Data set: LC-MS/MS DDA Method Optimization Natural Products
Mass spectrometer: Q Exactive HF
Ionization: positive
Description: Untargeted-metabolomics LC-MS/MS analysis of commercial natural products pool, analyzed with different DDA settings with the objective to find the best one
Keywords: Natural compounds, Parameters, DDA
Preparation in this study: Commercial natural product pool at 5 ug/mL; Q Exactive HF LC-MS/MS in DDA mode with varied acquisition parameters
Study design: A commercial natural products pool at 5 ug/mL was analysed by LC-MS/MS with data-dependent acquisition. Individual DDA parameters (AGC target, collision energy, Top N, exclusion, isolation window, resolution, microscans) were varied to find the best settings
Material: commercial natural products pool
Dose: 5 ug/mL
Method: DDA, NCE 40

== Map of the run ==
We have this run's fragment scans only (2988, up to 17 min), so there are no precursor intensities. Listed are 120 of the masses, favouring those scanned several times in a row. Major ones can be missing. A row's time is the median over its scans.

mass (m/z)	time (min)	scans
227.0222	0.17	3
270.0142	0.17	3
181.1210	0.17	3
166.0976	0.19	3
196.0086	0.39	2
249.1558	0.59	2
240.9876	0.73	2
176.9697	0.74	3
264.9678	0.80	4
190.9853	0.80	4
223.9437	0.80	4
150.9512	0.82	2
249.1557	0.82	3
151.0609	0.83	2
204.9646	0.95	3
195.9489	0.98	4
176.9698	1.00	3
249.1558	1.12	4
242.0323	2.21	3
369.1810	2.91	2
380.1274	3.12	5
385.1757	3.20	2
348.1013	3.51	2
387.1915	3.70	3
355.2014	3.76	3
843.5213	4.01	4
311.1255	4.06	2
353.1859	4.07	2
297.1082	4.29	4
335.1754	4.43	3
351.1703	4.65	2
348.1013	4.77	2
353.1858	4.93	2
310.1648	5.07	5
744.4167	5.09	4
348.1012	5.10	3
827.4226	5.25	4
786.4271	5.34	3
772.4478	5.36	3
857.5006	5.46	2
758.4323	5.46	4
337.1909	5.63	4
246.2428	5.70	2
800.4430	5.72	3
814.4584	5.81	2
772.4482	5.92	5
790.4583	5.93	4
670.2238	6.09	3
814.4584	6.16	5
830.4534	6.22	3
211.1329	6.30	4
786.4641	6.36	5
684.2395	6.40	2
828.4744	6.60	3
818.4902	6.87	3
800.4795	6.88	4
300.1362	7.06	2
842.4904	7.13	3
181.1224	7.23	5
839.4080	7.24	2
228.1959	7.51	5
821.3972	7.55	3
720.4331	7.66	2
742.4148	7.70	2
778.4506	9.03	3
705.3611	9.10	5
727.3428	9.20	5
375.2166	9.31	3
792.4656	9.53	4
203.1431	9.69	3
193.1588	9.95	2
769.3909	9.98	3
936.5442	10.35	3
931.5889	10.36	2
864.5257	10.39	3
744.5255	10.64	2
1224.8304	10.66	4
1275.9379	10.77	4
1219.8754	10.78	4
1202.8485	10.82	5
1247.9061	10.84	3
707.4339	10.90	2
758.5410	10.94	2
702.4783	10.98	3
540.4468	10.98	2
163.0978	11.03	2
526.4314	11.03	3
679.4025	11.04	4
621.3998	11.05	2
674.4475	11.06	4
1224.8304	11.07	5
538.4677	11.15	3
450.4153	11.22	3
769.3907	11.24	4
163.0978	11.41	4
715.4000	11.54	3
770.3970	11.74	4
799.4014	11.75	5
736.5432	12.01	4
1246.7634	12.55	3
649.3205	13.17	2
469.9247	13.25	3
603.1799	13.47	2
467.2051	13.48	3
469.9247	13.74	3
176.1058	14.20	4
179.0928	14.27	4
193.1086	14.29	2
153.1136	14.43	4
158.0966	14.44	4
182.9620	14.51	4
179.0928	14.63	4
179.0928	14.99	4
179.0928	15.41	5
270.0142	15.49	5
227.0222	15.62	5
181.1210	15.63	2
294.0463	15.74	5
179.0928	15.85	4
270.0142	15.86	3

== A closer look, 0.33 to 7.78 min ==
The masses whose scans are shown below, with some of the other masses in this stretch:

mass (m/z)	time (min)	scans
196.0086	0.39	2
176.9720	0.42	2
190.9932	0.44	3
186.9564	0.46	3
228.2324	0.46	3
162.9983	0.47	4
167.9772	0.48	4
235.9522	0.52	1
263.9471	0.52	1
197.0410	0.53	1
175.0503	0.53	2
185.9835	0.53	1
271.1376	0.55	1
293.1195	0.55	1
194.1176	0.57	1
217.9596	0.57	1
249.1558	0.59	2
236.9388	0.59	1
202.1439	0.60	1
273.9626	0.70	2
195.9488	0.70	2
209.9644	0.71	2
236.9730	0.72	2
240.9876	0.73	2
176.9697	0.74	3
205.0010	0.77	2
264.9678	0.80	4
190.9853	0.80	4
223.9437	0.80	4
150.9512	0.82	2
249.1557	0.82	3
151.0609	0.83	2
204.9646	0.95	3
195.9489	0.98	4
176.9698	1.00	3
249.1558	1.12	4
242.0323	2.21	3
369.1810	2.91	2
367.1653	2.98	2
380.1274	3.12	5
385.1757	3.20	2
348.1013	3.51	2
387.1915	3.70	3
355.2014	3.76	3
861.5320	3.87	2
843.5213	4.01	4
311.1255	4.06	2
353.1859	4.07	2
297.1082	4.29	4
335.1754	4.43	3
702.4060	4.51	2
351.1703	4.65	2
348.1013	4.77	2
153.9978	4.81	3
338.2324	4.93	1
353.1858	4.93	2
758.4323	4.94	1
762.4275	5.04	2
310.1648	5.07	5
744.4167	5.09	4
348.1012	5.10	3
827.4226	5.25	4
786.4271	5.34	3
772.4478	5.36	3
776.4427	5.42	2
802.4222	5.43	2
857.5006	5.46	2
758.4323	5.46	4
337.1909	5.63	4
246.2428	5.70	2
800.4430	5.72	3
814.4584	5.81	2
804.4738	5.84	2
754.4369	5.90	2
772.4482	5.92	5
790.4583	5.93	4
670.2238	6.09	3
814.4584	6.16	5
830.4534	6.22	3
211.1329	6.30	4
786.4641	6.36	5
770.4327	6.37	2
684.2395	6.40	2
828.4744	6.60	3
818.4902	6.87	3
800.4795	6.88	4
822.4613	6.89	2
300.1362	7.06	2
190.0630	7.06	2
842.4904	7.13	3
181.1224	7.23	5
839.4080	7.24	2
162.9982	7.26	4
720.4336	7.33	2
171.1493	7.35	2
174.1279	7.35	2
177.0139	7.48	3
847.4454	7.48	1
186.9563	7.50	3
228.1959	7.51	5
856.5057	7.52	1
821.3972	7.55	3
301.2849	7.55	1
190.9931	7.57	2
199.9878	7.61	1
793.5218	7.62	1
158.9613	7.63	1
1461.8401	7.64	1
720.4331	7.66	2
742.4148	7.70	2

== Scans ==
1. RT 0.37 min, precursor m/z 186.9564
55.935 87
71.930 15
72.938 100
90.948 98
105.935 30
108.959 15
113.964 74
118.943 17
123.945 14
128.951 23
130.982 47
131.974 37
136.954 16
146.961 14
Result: Reads as inorganic or metal-containing ion.

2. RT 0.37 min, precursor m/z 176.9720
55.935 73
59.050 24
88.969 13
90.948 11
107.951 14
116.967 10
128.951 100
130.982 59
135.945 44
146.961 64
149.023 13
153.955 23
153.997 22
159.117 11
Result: Reads as inorganic or metal-containing ion.

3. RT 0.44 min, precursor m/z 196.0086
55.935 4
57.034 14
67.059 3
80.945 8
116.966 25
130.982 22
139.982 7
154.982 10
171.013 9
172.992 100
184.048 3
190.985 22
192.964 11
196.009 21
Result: Reads as inorganic or metal-containing ion.

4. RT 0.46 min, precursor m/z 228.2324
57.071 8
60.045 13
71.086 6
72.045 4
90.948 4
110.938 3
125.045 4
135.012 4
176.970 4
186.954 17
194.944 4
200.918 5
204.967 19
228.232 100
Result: Fragment formulas: 60.045 C2H6NO+, 57.071 C4H9+. Tentative composition C14H30NO+.

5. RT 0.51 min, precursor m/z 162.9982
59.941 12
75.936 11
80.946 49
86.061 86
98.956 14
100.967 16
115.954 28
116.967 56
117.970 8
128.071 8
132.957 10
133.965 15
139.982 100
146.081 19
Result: Reads as inorganic or metal-containing ion.

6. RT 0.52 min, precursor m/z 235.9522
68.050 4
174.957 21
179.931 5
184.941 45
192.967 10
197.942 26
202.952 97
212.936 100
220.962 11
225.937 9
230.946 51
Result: Reads as inorganic or metal-containing ion.

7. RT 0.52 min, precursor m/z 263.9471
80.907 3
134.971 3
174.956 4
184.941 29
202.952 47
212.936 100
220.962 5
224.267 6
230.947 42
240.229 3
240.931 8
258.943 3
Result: Reads as inorganic or metal-containing ion.

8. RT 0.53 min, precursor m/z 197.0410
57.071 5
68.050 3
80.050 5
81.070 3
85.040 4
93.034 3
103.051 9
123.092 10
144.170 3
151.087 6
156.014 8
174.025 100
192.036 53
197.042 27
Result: Formula: undetermined. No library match.

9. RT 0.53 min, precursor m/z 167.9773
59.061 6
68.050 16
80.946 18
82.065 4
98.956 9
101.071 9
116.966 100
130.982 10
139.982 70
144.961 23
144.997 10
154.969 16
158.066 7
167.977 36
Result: Reads as inorganic or metal-containing ion.

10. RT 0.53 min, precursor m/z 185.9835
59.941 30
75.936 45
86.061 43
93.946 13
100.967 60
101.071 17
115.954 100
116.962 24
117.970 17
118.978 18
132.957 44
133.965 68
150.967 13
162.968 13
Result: Reads as inorganic or metal-containing ion.

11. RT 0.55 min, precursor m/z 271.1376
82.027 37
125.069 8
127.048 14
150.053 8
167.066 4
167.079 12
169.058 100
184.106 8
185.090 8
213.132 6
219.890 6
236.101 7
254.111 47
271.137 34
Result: Mass differences fit NH3 to 254.111. Fragment formulas: 254.111 C9H17N3NaO4+, 169.058 C5H10N2NaO3+, 82.027 C2H5NNaO+. Likely Negamycin, CN(CC(=O)O)NC(=O)CC(N)CC(O)CN (C9H20N4O4, [M+Na]+).
Possible structures for C9H20N4O4 [M+Na]+ (probability): Negamycin, CN(CC(=O)O)NC(=O)CC(N)CC(O)CN: 0.75; other: 0.25

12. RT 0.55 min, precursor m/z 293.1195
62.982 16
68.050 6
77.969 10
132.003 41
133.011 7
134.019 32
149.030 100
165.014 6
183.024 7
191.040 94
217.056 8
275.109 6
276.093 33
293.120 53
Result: Appears at about the same time as scan 11, and together they fit one molecule, C9H20N4O4, as [M+Na]+ there and [M+2Na-H]+ here. Going by this scan only: Mass differences fit NH3 to 276.093. Tentative formulas, best first: C11H22ClN4OS+, score 0.08. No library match.

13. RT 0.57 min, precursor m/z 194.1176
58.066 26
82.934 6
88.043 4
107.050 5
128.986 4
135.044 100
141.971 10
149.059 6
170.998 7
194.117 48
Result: Mass differences fit C3H9N to 135.044. Assigned ions: 149.059 C9H9O2+, 135.044 C8H7O2+, 107.050 C7H7O+, 58.066 C3H8N+. [M]+ of C11H16NO2; best candidate, uncertain: (4-carboxyphenyl)methyl-trimethylazanium, C[N+](C)(C)Cc1ccc(C(=O)O)cc1.
Possible structures for C11H16NO2 [M]+ (probability): (4-carboxyphenyl)methyl-trimethylazanium, C[N+](C)(C)Cc1ccc(C(=O)O)cc1: 0.56; (3-carboxyphenyl)methyl-trimethylazanium, C[N+](C)(C)Cc1cccc(C(=O)O)c1: 0.06; other: 0.38

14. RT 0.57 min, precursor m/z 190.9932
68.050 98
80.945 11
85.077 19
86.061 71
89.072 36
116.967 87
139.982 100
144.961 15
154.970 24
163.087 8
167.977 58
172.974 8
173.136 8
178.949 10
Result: Reads as inorganic or metal-containing ion. A better scan would help confirm this.

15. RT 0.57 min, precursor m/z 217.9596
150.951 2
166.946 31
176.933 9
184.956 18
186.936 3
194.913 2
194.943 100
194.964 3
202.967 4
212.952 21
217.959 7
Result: Reads as inorganic or metal-containing ion.

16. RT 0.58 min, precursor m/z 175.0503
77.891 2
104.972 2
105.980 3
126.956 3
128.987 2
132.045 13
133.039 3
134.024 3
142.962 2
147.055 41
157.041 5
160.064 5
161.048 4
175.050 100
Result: Mass differences fit H2O to 157.041, CO to 147.055, HNCO to 132.045. Assigned product ions: 157.041 C9H5N2O+, 147.055 C8H7N2O+, 133.039 C7H5N2O+, 132.045 C8H6NO+. Likely Toluene diisocyanate, Cc1ccc(N=C=O)cc1N=C=O (C9H6N2O2, [M+H]+).
Possible structures for C9H6N2O2 [M+H]+ (probability): Toluene diisocyanate, Cc1ccc(N=C=O)cc1N=C=O: 0.72; toluene 2,6-diisocyanate, Cc1c(N=C=O)cccc1N=C=O: 0.11; other: 0.17

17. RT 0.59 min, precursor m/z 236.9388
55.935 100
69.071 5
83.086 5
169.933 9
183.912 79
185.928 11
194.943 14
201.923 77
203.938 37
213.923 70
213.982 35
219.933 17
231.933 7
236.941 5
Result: Reads as inorganic or metal-containing ion.

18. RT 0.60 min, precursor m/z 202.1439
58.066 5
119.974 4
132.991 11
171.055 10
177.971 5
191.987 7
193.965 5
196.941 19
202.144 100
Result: Composition C10H20NO3+; not identified further. May be an in-source fragment.

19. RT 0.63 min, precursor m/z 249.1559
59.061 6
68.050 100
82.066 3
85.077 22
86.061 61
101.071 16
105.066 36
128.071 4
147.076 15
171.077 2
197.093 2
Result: Comes out with scan 11, and together they fit one molecule, C9H20N4O4, as [M+Na]+ there and [M+H]+ here. Assigned ions: 105.066 C3H9N2O2+, 86.061 C4H8NO+, 85.077 C4H9N2+, 68.050 C4H6N+. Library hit: Negamycin; C9H20N4O4; [M+H]+; CN(CC(=O)O)NC(=O)CC(N)CC(O)CN.

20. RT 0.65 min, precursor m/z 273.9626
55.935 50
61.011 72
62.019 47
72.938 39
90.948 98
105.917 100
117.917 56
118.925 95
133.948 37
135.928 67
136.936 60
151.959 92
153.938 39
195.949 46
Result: Reads as inorganic or metal-containing ion.

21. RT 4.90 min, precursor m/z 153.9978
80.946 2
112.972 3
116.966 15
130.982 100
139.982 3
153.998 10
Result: Reads as inorganic or metal-containing ion.

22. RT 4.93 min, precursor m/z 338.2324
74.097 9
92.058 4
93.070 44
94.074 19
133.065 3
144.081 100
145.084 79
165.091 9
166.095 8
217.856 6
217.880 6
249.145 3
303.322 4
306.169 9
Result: Low-mass fragments fit 93.070 C7H9+, 74.097 C4H12N+. Formula: undetermined. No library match.

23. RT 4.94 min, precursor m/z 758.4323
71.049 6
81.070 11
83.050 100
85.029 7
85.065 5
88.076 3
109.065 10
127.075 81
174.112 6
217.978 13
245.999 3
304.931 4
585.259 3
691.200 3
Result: Assigned ions: 127.075 C7H11O2+, 109.065 C7H9O+, 83.050 C5H7O+, 81.070 C6H9+. C38H64NO14+; most likely C38H63NO14 as [M+H]+. No structure assigned.
Possible structures for C38H63NO14 [M+H]+ (probability): Leucomycin A7, CCC(=O)OC1C(C)OC(OC2C(C)OC(OC3C(CC=O)CC(C)C(O)C=CC=CCC(C)OC(=O)CC(O)C3OC)C(O)C2N(C)C)CC1(C)O: 0.16; CCC(=O)OC1C=CC=CCC(C)OC(=O)CC(O)C(OC)C(OC2OC(C)C(OC3CC(C)(O)C(O)C(C)O3)C(N(C)C)C2O)C(CC=O)CC1C: 0.03; other: 0.81

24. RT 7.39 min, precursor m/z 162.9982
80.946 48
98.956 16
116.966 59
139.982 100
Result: Reads as inorganic or metal-containing ion.

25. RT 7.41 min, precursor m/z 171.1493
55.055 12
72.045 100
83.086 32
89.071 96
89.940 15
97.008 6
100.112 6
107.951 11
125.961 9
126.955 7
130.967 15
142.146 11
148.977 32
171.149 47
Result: Fragments: 100.112 C6H14N+, 89.071 C3H9N2O+, 83.086 C6H11+, 72.045 C3H6NO+, 55.055 C4H7+. C9H19N2O+; most likely C9H18N2O as [M+H]+. No structure assigned.
Possible structures for C9H18N2O [M+H]+ (probability): 3-Cyclohexyl-1,1-dimethylurea, CN(C)C(=O)NC1CCCCC1: 0.49; other: 0.51

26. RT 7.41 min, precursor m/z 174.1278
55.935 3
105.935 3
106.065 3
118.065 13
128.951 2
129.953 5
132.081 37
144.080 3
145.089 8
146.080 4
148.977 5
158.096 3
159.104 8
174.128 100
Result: Mass differences fit C3H6 to 132.081, C4H8 to 118.065. Fragment formulas: 158.096 C11H12N+, 132.081 C9H10N+, 118.065 C8H8N+, 106.065 C7H8N+. Likely 2,2,4-Trimethyl-1,2-dihydroquinoline, CC1=CC(C)(C)Nc2ccccc21 (C12H15N, [M+H]+).
Possible structures for C12H15N [M+H]+ (probability): 2,2,4-Trimethyl-1,2-dihydroquinoline, CC1=CC(C)(C)Nc2ccccc21: 0.90; other: 0.10

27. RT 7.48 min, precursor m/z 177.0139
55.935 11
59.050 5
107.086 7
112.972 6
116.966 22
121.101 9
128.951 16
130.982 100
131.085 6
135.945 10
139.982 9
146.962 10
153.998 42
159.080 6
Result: Reads as inorganic or metal-containing ion.

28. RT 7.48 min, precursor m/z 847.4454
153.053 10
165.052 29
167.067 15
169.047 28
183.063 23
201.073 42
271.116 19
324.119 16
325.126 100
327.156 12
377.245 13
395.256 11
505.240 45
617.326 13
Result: Assigned product ions: 505.240 C25H38NaO9+, 325.126 C14H22NaO7+. [M+Na]+ of C43H68O15; a weak lead is CCC1C=C(C)C(O)CC=CC=C(COC2OC(C)C(O)C(O)C2OC)C(=O)OC(C(C)O)CC=C(C)C=C(C)C1OC1OC(C)(C)C(OC(=O)C(C)C)C(O)C1O or something close to it.

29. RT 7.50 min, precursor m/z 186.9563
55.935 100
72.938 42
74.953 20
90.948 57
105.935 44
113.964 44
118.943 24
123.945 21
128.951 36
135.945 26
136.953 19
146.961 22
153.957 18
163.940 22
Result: Reads as inorganic or metal-containing ion.

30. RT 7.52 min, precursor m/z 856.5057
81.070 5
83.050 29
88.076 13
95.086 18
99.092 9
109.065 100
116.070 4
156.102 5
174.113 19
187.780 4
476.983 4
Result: Assigned ions: 174.113 C8H16NO3+, 109.065 C7H9O+, 95.086 C7H11+, 83.050 C5H7O+. [M+H]+ of C44H73NO15; a weak lead is CCCC(=O)OC1CC(=O)OC(C)CC=CC=CC(O)C(C)CC(CC=O)C(OC2OC(C)C(OC3CC(C)(O)C(OC(=O)CC(C)C)C(C)O3)C(N(C)C)C2O)C1OC or something close to it.

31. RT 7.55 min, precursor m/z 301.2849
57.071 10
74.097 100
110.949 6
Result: Fragment formulas: 74.097 C4H12N+, 57.071 C4H9+. Tentative composition C17H37N2O2+.

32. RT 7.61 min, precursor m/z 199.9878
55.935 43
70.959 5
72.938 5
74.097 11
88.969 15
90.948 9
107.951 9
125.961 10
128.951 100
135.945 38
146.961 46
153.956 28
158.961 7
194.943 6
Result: Reads as inorganic or metal-containing ion.

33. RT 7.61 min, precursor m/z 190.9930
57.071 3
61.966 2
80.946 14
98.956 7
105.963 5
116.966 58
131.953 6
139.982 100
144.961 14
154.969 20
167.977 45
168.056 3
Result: Reads as inorganic or metal-containing ion.

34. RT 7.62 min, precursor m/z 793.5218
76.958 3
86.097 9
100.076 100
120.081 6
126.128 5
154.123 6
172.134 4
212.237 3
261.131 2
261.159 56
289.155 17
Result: Fragment formulas: 289.155 C16H21N2O3+, 261.159 C15H21N2O2+, 154.123 C9H16NO+, 120.081 C8H10N+, 100.076 C5H10NO+, 86.097 C5H12N+. Tentative composition C44H69N6O7+.

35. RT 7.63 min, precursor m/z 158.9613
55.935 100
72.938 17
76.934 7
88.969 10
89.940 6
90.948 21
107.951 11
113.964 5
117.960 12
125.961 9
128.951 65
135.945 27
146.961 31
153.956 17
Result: Reads as salt cluster ion.

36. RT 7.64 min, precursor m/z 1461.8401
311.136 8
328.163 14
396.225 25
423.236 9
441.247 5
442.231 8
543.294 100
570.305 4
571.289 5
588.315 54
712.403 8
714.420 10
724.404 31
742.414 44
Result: Tentative composition C80H114N10NaO14+. Some main peaks are unassigned, so the spectrum may be mixed.

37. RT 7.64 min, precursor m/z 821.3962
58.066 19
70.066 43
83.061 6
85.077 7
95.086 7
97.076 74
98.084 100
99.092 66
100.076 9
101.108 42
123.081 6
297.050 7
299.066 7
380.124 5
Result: Assigned product ions: 99.092 C5H11N2+, 97.076 C5H9N2+, 70.066 C4H8N+. [M+H]+ of C43H56N4O12; best candidate, uncertain: COC1C=COC2(C)Oc3c(C)c(O)c4c(c3C2=O)C(=O)C(C=NN2CCN(C)CC2)=C(NC(=O)C(C)=CC=CC(C)C(O)C(C)C(O)C(C)C(OC(C)=O)C1C)C4=O.
Possible structures for C43H56N4O12 [M+H]+ (probability): COC1C=COC2(C)Oc3c(C)c(O)c4c(c3C2=O)C(=O)C(C=NN2CCN(C)CC2)=C(NC(=O)C(C)=CC=CC(C)C(O)C(C)C(O)C(C)C(OC(C)=O)C1C)C4=O: 0.64; other: 0.36

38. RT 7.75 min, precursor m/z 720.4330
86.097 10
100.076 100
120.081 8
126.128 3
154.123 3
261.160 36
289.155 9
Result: Peaks explained: 261.160 C15H21N2O2+, 100.076 C5H10NO+, 86.097 C5H12N+. [M+H]+ of C40H57N5O7; probably Carfilzomib, CC(C)CC(NC(=O)C(CCc1ccccc1)NC(=O)CN1CCOCC1)C(=O)NC(Cc1ccccc1)C(=O)NC(CC(C)C)C(=O)C1(C)CO1 or a near isomer.

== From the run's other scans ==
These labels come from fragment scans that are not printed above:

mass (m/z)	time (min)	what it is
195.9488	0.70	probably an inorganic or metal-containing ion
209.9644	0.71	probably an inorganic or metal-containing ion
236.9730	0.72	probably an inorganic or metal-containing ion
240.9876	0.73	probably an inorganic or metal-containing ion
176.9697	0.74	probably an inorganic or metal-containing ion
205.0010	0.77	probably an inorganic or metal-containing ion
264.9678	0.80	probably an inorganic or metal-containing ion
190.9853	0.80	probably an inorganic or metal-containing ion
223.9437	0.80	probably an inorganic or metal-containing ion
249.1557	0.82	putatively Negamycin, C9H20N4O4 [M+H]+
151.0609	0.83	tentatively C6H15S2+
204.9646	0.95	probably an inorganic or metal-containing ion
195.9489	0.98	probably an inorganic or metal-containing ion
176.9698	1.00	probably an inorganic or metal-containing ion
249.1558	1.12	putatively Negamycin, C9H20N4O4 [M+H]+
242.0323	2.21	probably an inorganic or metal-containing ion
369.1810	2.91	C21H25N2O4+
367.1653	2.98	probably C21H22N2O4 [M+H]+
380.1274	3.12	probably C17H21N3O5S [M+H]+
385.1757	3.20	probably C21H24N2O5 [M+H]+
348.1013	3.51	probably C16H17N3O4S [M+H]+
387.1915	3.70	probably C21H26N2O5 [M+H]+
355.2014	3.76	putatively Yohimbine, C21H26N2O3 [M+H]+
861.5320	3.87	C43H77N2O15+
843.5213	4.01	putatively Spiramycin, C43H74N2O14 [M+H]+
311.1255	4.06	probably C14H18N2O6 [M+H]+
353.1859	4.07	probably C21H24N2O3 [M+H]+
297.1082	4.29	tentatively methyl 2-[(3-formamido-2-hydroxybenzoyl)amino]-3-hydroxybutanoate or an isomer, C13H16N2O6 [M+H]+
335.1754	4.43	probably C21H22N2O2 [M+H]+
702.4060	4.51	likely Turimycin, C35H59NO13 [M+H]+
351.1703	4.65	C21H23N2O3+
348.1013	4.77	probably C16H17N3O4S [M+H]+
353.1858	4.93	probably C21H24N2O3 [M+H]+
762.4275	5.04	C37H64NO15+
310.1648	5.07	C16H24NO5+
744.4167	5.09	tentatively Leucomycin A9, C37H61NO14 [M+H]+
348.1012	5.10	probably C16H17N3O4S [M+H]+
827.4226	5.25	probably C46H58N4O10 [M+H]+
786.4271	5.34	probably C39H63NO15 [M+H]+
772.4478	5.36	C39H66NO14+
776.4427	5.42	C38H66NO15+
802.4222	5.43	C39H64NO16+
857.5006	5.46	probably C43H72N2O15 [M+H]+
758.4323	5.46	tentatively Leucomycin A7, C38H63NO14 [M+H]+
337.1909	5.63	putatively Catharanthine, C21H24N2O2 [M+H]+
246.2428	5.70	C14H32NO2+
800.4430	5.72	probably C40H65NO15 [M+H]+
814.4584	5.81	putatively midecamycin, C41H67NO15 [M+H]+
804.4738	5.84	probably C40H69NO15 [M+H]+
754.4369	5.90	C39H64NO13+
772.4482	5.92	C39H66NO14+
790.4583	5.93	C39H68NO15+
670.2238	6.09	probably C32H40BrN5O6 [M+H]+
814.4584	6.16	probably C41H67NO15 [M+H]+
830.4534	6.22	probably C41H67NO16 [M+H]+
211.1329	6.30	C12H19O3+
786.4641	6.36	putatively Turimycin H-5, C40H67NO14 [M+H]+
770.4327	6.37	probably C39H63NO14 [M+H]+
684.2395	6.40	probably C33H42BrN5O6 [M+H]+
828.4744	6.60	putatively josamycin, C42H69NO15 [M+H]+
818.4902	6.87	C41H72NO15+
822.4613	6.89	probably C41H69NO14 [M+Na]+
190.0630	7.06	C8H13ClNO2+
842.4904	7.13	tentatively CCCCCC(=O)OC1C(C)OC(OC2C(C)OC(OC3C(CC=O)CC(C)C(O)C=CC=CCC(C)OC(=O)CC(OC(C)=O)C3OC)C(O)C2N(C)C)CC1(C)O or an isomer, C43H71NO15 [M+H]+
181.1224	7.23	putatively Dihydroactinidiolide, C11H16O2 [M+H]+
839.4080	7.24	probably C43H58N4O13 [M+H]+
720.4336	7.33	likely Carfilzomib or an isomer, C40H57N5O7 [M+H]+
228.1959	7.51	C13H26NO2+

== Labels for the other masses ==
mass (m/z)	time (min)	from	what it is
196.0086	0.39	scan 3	probably an inorganic or metal-containing ion
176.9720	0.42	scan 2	probably an inorganic or metal-containing ion
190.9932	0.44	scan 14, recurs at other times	probably an inorganic or metal-containing ion (perhaps background, or a peak's tail)
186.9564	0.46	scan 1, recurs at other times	probably an inorganic or metal-containing ion (perhaps background, or a peak's tail)
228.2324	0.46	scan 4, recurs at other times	tentatively C14H30NO+ (perhaps background, or a peak's tail)
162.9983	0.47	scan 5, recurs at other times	probably an inorganic or metal-containing ion (perhaps background, or a peak's tail)
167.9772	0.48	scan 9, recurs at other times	probably an inorganic or metal-containing ion (perhaps background, or a peak's tail)
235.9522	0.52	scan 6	probably an inorganic or metal-containing ion
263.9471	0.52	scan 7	probably an inorganic or metal-containing ion
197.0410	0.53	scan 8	unassigned
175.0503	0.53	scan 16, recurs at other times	likely Toluene diisocyanate, C9H6N2O2 [M+H]+, usually a lab contaminant (perhaps background, or a peak's tail)
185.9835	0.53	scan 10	probably an inorganic or metal-containing ion
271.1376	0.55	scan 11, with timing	probably [M+Na]+ of the molecule that gives 249.1558 (putatively Negamycin)
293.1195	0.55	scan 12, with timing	probably [M+2Na-H]+ of the molecule that gives 249.1558 (putatively Negamycin)
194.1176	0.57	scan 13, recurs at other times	tentatively (4-carboxyphenyl)methyl-trimethylazanium, C11H16NO2 [M]+, usually a lab contaminant (perhaps background, or a peak's tail)
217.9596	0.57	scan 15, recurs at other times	probably an inorganic or metal-containing ion (perhaps background, or a peak's tail)
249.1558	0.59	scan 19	putatively Negamycin, C9H20N4O4 [M+H]+
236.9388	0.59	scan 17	probably an inorganic or metal-containing ion
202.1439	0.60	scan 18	probably C10H20NO3+
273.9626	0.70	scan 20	probably an inorganic or metal-containing ion
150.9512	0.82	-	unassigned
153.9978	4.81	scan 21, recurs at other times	probably an inorganic or metal-containing ion (perhaps background, or a peak's tail)
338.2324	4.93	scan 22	unassigned
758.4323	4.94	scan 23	probably C38H63NO14 [M+H]+
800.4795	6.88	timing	probably [M+H]+ of the molecule that gives 822.4613 (C41H69NO14)
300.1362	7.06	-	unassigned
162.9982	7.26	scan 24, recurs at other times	probably an inorganic or metal-containing ion (perhaps background, or a peak's tail)
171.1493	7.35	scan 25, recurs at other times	probably C9H18N2O [M+H]+ (perhaps background, or a peak's tail)
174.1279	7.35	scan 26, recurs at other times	likely 2,2,4-Trimethyl-1,2-dihydroquinoline, C12H15N [M+H]+, usually a lab contaminant (perhaps background, or a peak's tail)
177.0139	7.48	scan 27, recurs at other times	probably an inorganic or metal-containing ion (perhaps background, or a peak's tail)
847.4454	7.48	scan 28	tentatively CCC1C=C(C)C(O)CC=CC=C(COC2OC(C)C(O)C(O)C2OC)C(=O)OC(C(C)O)CC=C(C)C=C(C)C1OC1OC(C)(C)C(OC(=O)C(C)C)C(O)C1O or an isomer, C43H68O15 [M+Na]+
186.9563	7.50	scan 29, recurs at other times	probably an inorganic or metal-containing ion (perhaps background, or a peak's tail)
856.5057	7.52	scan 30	tentatively CCCC(=O)OC1CC(=O)OC(C)CC=CC=CC(O)C(C)CC(CC=O)C(OC2OC(C)C(OC3CC(C)(O)C(OC(=O)CC(C)C)C(C)O3)C(N(C)C)C2O)C1OC or an isomer, C44H73NO15 [M+H]+
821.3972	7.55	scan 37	tentatively COC1C=COC2(C)Oc3c(C)c(O)c4c(c3C2=O)C(=O)C(C=NN2CCN(C)CC2)=C(NC(=O)C(C)=CC=CC(C)C(O)C(C)C(O)C(C)C(OC(C)=O)C1C)C4=O, C43H56N4O12 [M+H]+
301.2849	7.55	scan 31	tentatively C17H37N2O2+
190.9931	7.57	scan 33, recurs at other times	probably an inorganic or metal-containing ion (perhaps background, or a peak's tail)
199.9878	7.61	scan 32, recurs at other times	probably an inorganic or metal-containing ion (perhaps background, or a peak's tail)
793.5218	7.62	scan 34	tentatively C44H69N6O7+
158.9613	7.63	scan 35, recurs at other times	probably a salt cluster ion (perhaps background, or a peak's tail)
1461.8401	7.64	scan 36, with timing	probably [2M+Na]+ of the molecule that gives 720.4331 (likely Carfilzomib or an isomer)
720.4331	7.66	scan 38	likely Carfilzomib or an isomer, C40H57N5O7 [M+H]+
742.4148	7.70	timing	probably [M+Na]+ of the molecule that gives 720.4331 (likely Carfilzomib or an isomer)

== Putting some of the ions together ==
- At 0.59 min, 3 masses probably come from one molecule, putatively Negamycin (C9H20N4O4): 249.1558 [M+H]+, 271.1376 [M+Na]+ and 293.1195 [M+2Na-H]+.
- At 6.89 min, 2 masses probably come from one molecule, C41H69NO14: 822.4613 [M+Na]+ and 800.4795 [M+H]+.
- At 7.66 min, 3 masses probably come from one molecule, likely Carfilzomib or an isomer (C40H57N5O7): 720.4331 [M+H]+, 742.4148 [M+Na]+ and 1461.8401 [2M+Na]+.